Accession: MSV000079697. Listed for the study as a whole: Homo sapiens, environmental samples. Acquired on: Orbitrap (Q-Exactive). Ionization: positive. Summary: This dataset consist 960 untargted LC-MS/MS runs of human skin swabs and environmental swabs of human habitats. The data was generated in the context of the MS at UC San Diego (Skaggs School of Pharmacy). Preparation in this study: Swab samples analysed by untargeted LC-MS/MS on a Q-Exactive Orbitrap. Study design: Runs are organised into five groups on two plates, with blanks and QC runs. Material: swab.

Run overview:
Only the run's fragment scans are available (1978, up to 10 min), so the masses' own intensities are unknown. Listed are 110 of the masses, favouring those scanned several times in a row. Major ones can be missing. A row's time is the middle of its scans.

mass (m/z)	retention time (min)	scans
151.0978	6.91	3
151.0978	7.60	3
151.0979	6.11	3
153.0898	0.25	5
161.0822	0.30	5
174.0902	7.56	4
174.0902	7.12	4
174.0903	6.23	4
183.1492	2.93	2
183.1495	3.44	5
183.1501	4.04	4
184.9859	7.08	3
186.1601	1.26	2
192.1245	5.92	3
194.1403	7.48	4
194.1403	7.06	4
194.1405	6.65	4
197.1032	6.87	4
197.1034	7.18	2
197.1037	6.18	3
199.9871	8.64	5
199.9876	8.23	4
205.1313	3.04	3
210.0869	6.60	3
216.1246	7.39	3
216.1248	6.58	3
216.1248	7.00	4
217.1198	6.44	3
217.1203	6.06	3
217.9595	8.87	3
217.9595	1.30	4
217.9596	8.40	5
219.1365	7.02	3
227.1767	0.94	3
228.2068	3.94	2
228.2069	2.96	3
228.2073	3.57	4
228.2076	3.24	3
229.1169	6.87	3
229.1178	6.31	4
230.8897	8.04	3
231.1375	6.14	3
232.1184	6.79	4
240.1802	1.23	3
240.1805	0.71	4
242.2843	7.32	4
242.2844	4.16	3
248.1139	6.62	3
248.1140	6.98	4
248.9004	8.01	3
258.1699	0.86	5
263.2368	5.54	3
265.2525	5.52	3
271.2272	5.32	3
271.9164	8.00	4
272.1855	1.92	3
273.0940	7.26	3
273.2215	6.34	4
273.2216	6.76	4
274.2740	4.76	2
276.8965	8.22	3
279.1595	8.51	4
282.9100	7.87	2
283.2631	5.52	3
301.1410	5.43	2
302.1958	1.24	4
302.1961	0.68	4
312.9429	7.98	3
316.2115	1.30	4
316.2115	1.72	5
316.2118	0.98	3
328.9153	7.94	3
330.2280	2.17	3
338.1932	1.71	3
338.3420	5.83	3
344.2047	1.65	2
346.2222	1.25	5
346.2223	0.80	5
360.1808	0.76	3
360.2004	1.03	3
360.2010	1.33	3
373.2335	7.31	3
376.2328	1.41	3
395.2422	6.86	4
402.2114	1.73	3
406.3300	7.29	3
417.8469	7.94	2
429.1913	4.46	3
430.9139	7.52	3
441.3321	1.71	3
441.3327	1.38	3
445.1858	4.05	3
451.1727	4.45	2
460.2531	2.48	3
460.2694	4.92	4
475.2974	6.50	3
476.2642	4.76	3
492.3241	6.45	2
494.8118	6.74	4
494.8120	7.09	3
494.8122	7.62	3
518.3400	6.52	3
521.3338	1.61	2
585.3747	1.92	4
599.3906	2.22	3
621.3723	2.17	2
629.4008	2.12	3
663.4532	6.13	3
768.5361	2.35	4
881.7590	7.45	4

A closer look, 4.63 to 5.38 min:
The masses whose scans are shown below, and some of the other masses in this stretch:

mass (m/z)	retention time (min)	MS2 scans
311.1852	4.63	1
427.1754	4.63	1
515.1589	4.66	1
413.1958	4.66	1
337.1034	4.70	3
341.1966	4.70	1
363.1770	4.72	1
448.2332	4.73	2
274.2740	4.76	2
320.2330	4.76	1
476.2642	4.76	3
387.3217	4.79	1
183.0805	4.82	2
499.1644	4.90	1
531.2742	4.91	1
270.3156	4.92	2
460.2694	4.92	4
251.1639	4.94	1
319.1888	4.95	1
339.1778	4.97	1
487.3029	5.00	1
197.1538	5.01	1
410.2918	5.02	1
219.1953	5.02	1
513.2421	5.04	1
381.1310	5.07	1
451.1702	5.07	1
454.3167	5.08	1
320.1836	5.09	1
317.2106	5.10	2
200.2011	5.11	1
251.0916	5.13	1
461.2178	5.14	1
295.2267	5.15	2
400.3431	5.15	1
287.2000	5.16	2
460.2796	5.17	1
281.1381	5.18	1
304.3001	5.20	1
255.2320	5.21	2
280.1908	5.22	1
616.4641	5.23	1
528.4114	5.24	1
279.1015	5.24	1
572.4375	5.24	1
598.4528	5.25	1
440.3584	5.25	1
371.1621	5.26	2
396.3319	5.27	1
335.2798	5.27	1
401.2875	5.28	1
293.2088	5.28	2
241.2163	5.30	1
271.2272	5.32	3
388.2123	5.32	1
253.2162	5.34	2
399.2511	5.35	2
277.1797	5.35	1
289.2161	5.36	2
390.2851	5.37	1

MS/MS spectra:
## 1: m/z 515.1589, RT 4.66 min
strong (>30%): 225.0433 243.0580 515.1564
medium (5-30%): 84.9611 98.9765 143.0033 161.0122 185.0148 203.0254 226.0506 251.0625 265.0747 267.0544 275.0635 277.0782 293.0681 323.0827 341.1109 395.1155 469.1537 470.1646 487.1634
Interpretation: Losses from the precursor: CO to 487.1634, CH2O2 to 469.1537.

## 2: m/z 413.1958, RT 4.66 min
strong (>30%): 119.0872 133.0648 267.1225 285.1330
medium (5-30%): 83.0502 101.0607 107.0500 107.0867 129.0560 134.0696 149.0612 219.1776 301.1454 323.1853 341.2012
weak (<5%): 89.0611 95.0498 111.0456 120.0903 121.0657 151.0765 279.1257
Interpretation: Likely formula C24H28O6 ([M+H]+, ion C24H29O6+). A better scan would help confirm this. Confidence 0.82.
Fragment ions: 83.0502 C5H7O+ | 101.0607 C5H9O2+ | 107.0500 C7H7O+ | 133.0648 C9H9O+ | 267.1225 C14H19O5+ | 285.1330 C14H21O6+

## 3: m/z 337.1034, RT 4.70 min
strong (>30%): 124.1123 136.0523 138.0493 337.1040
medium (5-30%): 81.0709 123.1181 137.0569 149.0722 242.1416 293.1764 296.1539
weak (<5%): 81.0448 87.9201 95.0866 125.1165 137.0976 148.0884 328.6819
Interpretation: Ion formula probably C18H18NaO5+. Another ion of the same compound would help confirm this.

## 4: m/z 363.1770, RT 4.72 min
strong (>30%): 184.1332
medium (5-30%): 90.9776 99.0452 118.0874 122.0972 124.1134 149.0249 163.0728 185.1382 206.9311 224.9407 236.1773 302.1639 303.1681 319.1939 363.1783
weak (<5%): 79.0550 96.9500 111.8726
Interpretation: Ion formula C18H28NaO6+; adduct and structure open. Another ion of the same compound would help confirm this. Much of the strong signal is not assigned to this ion.

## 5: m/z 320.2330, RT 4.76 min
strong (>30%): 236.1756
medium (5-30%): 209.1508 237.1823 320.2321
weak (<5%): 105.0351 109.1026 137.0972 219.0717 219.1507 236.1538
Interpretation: Candidate ion formulas, none certain: C18H30N3O2+ 0.12.

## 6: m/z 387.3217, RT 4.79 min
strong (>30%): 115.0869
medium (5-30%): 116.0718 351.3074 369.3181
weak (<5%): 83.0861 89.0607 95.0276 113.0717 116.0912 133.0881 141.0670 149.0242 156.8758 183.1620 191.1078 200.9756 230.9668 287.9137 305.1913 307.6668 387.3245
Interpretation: Likely formula C21H42N2O4 ([M+H]+, ion C21H43N2O4+). Confidence 0.75. Class: Carboxylic acids and derivatives. A better scan would help confirm this.
Fragment ions: 115.0869 C5H11N2O+ | 141.0670 C6H9N2O2+ | 387.3245 precursor

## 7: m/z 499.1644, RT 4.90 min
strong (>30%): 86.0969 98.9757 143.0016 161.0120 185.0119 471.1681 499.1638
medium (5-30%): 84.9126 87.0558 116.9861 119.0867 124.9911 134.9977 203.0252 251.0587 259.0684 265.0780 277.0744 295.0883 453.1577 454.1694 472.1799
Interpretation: Low-mass fragments fit 87.0558 C3H7N2O+, 86.0969 C5H12N+. Possible markers: 86.0969 (leucine or isoleucine immonium).

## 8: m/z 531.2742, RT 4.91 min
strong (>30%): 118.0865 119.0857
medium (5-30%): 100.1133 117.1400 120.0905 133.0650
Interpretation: Low-mass fragments fit 119.0857 C9H11+, 118.0865 C5H12NO2+.

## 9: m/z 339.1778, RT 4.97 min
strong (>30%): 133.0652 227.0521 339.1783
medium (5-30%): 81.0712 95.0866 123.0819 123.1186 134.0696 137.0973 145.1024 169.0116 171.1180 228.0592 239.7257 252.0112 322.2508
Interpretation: Ion formula probably C16H28NaO6+. Another ion of the same compound would help confirm this. Confidence 0.75.
Fragment ions: 95.0866 C7H11+ | 133.0652 C9H9O+ | 137.0973 C9H13O+ | 145.1024 C11H13+ | 169.0116 C5H6NaO5+ | 171.1180 C13H15+ | 227.0521 C8H12NaO6+ | 339.1783 precursor

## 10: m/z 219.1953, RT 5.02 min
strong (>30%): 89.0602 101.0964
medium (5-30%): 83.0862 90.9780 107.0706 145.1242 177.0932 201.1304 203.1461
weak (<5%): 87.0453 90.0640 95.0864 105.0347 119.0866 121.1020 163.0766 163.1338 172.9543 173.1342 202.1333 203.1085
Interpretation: Likely formula C12H26O3 ([M+H]+, ion C12H27O3+). Confidence 0.87. Class: Organooxygen compounds. A better scan would help confirm this.
Structure candidates for C12H26O3 [M+H]+, most likely first: 1-[2-(2-butoxyethoxy)ethoxy]butane, CCCCOCCOCCOCCCC, p=40% | something else, p=60%
Fragment ions: 83.0862 C6H11+ | 101.0964 C6H13O+ | 107.0706 C4H11O3+

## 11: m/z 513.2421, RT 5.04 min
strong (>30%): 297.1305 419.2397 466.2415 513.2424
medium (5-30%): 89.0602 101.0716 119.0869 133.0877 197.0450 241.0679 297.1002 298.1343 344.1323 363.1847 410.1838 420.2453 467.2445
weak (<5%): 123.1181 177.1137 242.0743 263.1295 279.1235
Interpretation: Low-mass fragments fit 101.0716 C4H9N2O+, 89.0602 C4H9O2+. Possible markers: 89.0602 (polyethylene glycol unit).

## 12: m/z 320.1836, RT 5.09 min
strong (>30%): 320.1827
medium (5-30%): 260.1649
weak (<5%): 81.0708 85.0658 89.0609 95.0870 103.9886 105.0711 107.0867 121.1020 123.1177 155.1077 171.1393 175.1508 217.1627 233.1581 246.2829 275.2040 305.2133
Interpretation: Low-mass fragments fit 123.1177 C9H15+, 121.1020 C9H13+.

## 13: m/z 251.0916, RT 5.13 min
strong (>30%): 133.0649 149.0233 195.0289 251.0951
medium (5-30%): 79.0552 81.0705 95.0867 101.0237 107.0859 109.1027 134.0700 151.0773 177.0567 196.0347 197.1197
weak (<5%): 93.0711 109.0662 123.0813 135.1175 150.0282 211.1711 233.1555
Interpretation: Likely formula C13H14O5 ([M+H]+, ion C13H15O5+). Confidence 0.75.
Fragment ions: 79.0552 C6H7+ | 81.0705 C6H9+ | 101.0237 C4H5O3+ | 107.0859 C8H11+ | 133.0649 C9H9O+ | 149.0233 C8H5O3+ | 195.0289 C9H7O5+ loss of C4H8

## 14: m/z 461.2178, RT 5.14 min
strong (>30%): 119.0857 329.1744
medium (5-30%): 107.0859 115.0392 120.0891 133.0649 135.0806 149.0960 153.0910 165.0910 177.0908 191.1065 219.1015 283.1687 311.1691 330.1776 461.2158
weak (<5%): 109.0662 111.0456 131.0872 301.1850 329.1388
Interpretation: Likely formula C25H32O8 ([M+H]+, ion C25H33O8+). Confidence 0.72.
Fragment ions: 107.0859 C8H11+ | 115.0392 C5H7O3+ | 119.0857 C9H11+ | 133.0649 C9H9O+ | 135.0806 C9H11O+ | 149.0960 C10H13O+ | 153.0910 C9H13O2+ | 165.0910 C10H13O2+ | 177.0908 C11H13O2+ | 191.1065 C12H15O2+ | 219.1015 C13H15O3+ | 283.1687 C19H23O2+ | 329.1388 C19H21O5+ | 329.1744 C20H25O4+ | 461.2158 precursor

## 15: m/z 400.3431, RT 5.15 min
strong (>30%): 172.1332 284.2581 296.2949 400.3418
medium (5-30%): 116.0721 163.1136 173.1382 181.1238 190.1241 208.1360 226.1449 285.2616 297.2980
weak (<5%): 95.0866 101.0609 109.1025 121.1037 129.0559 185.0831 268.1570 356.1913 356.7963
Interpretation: Candidate ion formulas, none certain: C23H46NO4+ 0.59. If right, neutral C23H45NO4, [M+H]+. Under C23H46NO4+: fragment formulas: 296.2949 C19H38NO+, 284.2581 C17H34NO2+, 172.1332 C9H18NO2+, 95.0866 C7H11+.

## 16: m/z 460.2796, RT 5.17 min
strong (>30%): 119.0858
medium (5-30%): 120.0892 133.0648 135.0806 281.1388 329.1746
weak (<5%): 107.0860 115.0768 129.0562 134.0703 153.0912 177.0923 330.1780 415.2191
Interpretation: Low-mass fragments fit 135.0806 C9H11O+, 119.0858 C9H11+.

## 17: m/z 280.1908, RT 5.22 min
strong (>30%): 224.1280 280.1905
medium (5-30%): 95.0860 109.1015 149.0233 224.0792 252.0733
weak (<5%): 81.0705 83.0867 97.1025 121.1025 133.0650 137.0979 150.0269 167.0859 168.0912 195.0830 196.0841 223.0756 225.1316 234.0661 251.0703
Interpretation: Ion formula C16H26NO3+; adduct and structure open. A better scan would help confirm this. Confidence 0.97.
Fragment ions: 81.0705 C6H9+ | 95.0860 C7H11+ | 109.1015 C8H13+ | 133.0650 C9H9O+ | 149.0233 C8H5O3+ | 167.0859 C13H11+ | 224.1280 C12H18NO3+ loss of C4H8 | 280.1905 precursor

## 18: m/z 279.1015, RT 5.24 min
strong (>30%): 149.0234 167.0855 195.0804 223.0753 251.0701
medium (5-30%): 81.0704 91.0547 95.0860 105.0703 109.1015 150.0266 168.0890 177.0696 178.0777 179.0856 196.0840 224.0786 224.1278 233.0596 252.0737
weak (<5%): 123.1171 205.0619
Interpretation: Likely formula C18H14O3 ([M+H]+, ion C18H15O3+). Confidence 0.80.
Structure candidates for C18H14O3 [M+H]+, most likely first: 2-ethoxy-3-phenylnaphthalene-1,4-dione, CCOC1=C(c2ccccc2)C(=O)c2ccccc2C1=O, p=35% | 2-ethoxy-6-phenylnaphthalene-1,4-dione, CCOC1=CC(=O)c2cc(-c3ccccc3)ccc2C1=O, p=5% | something else, p=60%
Fragment ions: 81.0704 C6H9+ | 91.0547 C7H7+ | 105.0703 C8H9+ | 149.0234 C8H5O3+ | 167.0855 C13H11+ | 177.0696 C14H9+ | 179.0856 C14H11+ | 195.0804 C14H11O+ loss of C4H4O2 | 223.0753 C15H11O2+ loss of C3H4O | 233.0596 C16H9O2+ loss of C2H6O | 251.0701 C16H11O3+ loss of C2H4

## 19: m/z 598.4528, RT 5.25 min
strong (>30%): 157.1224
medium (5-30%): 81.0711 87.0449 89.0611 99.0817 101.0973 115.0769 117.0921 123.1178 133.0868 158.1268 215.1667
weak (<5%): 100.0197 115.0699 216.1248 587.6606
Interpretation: Ion formula probably C30H64NO10+. Another ion of the same compound would help confirm this. Confidence 0.88.
Fragment ions: 87.0449 C4H7O2+ | 117.0921 C6H13O2+ | 123.1178 C9H15+ | 133.0868 C6H13O3+ | 157.1224 C9H17O2+

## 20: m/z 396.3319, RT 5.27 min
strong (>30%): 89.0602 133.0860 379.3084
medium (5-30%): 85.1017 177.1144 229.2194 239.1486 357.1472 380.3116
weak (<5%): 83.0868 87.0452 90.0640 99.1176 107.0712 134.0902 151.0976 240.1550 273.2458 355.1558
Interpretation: Tentatively 2-[2-[2-[2-(2-decoxyethoxy)ethoxy]ethoxy]ethoxy]ethanol, CCCCCCCCCCOCCOCCOCCOCCOCCO or a related isomer (C20H42O6, [M+NH4]+). Confidence 0.52. Class: Organooxygen compounds. A better scan would help confirm this.
Fragment ions: 85.1017 C6H13+ | 89.0602 C4H9O2+ | 133.0860 C6H13O3+ | 239.1486 C10H23O6+

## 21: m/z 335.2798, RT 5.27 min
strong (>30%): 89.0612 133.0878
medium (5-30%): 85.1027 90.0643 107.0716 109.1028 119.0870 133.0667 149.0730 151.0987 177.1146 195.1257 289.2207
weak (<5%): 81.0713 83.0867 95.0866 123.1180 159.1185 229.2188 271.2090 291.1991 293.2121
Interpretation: Ion formula C18H39O5+; adduct and structure open. A better scan would help confirm this.

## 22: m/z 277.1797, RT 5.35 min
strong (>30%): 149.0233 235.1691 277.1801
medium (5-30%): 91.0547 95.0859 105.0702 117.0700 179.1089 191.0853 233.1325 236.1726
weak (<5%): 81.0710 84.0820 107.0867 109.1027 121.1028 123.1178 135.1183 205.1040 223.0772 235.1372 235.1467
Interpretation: Ion formula C17H25O3+; adduct and structure open. A better scan would help confirm this. Confidence 0.95.
Structure candidates for C17H24O3 [M+H]+, most likely first: cyclandelate, CC1CC(OC(=O)C(O)c2ccccc2)CC(C)(C)C1, p=32% | CC(=O)Oc1c(C)cc2c(c1O)C(C)CCC2C(C)C, p=3% | something else, p=65%
Fragment ions: 91.0547 C7H7+ | 95.0859 C7H11+ | 105.0702 C8H9+ | 117.0700 C9H9+ | 149.0233 C8H5O3+ | 235.1691 C15H23O2+ loss of C2H2O | 277.1801 precursor

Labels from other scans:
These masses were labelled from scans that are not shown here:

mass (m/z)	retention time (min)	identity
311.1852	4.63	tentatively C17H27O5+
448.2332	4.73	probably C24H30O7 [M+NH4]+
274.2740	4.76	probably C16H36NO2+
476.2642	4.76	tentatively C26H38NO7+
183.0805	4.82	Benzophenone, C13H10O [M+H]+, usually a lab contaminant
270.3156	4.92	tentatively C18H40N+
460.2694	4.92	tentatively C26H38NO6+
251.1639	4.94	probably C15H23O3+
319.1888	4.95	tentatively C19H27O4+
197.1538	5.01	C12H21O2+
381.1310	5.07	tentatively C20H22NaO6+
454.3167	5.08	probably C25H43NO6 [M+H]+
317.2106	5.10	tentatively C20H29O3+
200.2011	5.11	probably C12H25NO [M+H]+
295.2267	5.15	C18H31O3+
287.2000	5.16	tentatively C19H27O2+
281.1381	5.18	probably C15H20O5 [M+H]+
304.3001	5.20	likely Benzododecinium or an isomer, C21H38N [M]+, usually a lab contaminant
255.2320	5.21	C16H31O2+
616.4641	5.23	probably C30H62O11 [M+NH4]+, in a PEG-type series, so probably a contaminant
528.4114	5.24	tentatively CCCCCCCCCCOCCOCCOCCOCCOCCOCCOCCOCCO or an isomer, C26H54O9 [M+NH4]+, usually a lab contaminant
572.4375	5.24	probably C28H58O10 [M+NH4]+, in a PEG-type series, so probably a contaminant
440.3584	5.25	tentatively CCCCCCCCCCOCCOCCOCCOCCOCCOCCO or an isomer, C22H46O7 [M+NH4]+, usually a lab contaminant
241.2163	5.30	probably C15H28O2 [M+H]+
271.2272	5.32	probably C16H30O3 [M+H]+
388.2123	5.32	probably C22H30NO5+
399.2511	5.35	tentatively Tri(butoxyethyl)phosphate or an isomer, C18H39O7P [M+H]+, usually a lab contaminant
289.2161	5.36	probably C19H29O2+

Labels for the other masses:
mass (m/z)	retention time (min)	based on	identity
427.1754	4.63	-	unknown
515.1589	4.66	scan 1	unknown
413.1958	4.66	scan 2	probably C24H28O6 [M+H]+
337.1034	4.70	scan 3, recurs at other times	tentatively C18H18NaO5+ (perhaps background, or a peak's tail)
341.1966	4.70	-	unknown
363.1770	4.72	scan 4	probably C18H28NaO6+ (the spectrum may be mixed)
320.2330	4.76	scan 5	unknown
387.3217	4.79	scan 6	probably C21H42N2O4 [M+H]+
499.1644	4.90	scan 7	unknown
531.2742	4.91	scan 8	unknown
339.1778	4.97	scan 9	tentatively C16H28NaO6+
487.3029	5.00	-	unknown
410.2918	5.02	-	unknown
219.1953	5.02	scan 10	probably C12H26O3 [M+H]+
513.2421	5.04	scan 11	unknown
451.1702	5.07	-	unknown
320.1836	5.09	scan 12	unknown
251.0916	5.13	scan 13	probably C13H14O5 [M+H]+
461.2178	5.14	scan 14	probably C25H32O8 [M+H]+
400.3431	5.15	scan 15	unknown
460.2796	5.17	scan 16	unknown
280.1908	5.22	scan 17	probably C16H26NO3+
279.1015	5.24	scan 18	probably C18H14O3 [M+H]+
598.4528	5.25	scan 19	tentatively C30H64NO10+
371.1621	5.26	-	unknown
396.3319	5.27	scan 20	tentatively 2-[2-[2-[2-(2-decoxyethoxy)ethoxy]ethoxy]ethoxy]ethanol or an isomer, C20H42O6 [M+NH4]+, usually a lab contaminant
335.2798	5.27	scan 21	probably C18H39O5+
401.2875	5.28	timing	probably [M+Na]+ of the molecule that gives 396.3319 (C20H42O6), usually a lab contaminant
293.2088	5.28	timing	probably [M+Na]+ of the molecule that gives 271.2272 (C16H30O3)
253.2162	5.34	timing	probably [M+H-H2O]+ of the molecule that gives 271.2272 (C16H30O3)
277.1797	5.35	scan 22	probably C17H25O3+
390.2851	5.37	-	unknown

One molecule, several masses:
- At 5.27 min, 2 masses probably come from one molecule, tentatively 2-[2-[2-[2-(2-decoxyethoxy)ethoxy]ethoxy]ethoxy]ethanol or an isomer (C20H42O6), usually a lab contaminant: 396.3319 [M+NH4]+ and 401.2875 [M+Na]+.
- At 5.32 min, 3 masses probably come from one molecule, C16H30O3: 271.2272 [M+H]+, 293.2088 [M+Na]+ and 253.2162 [M+H-H2O]+.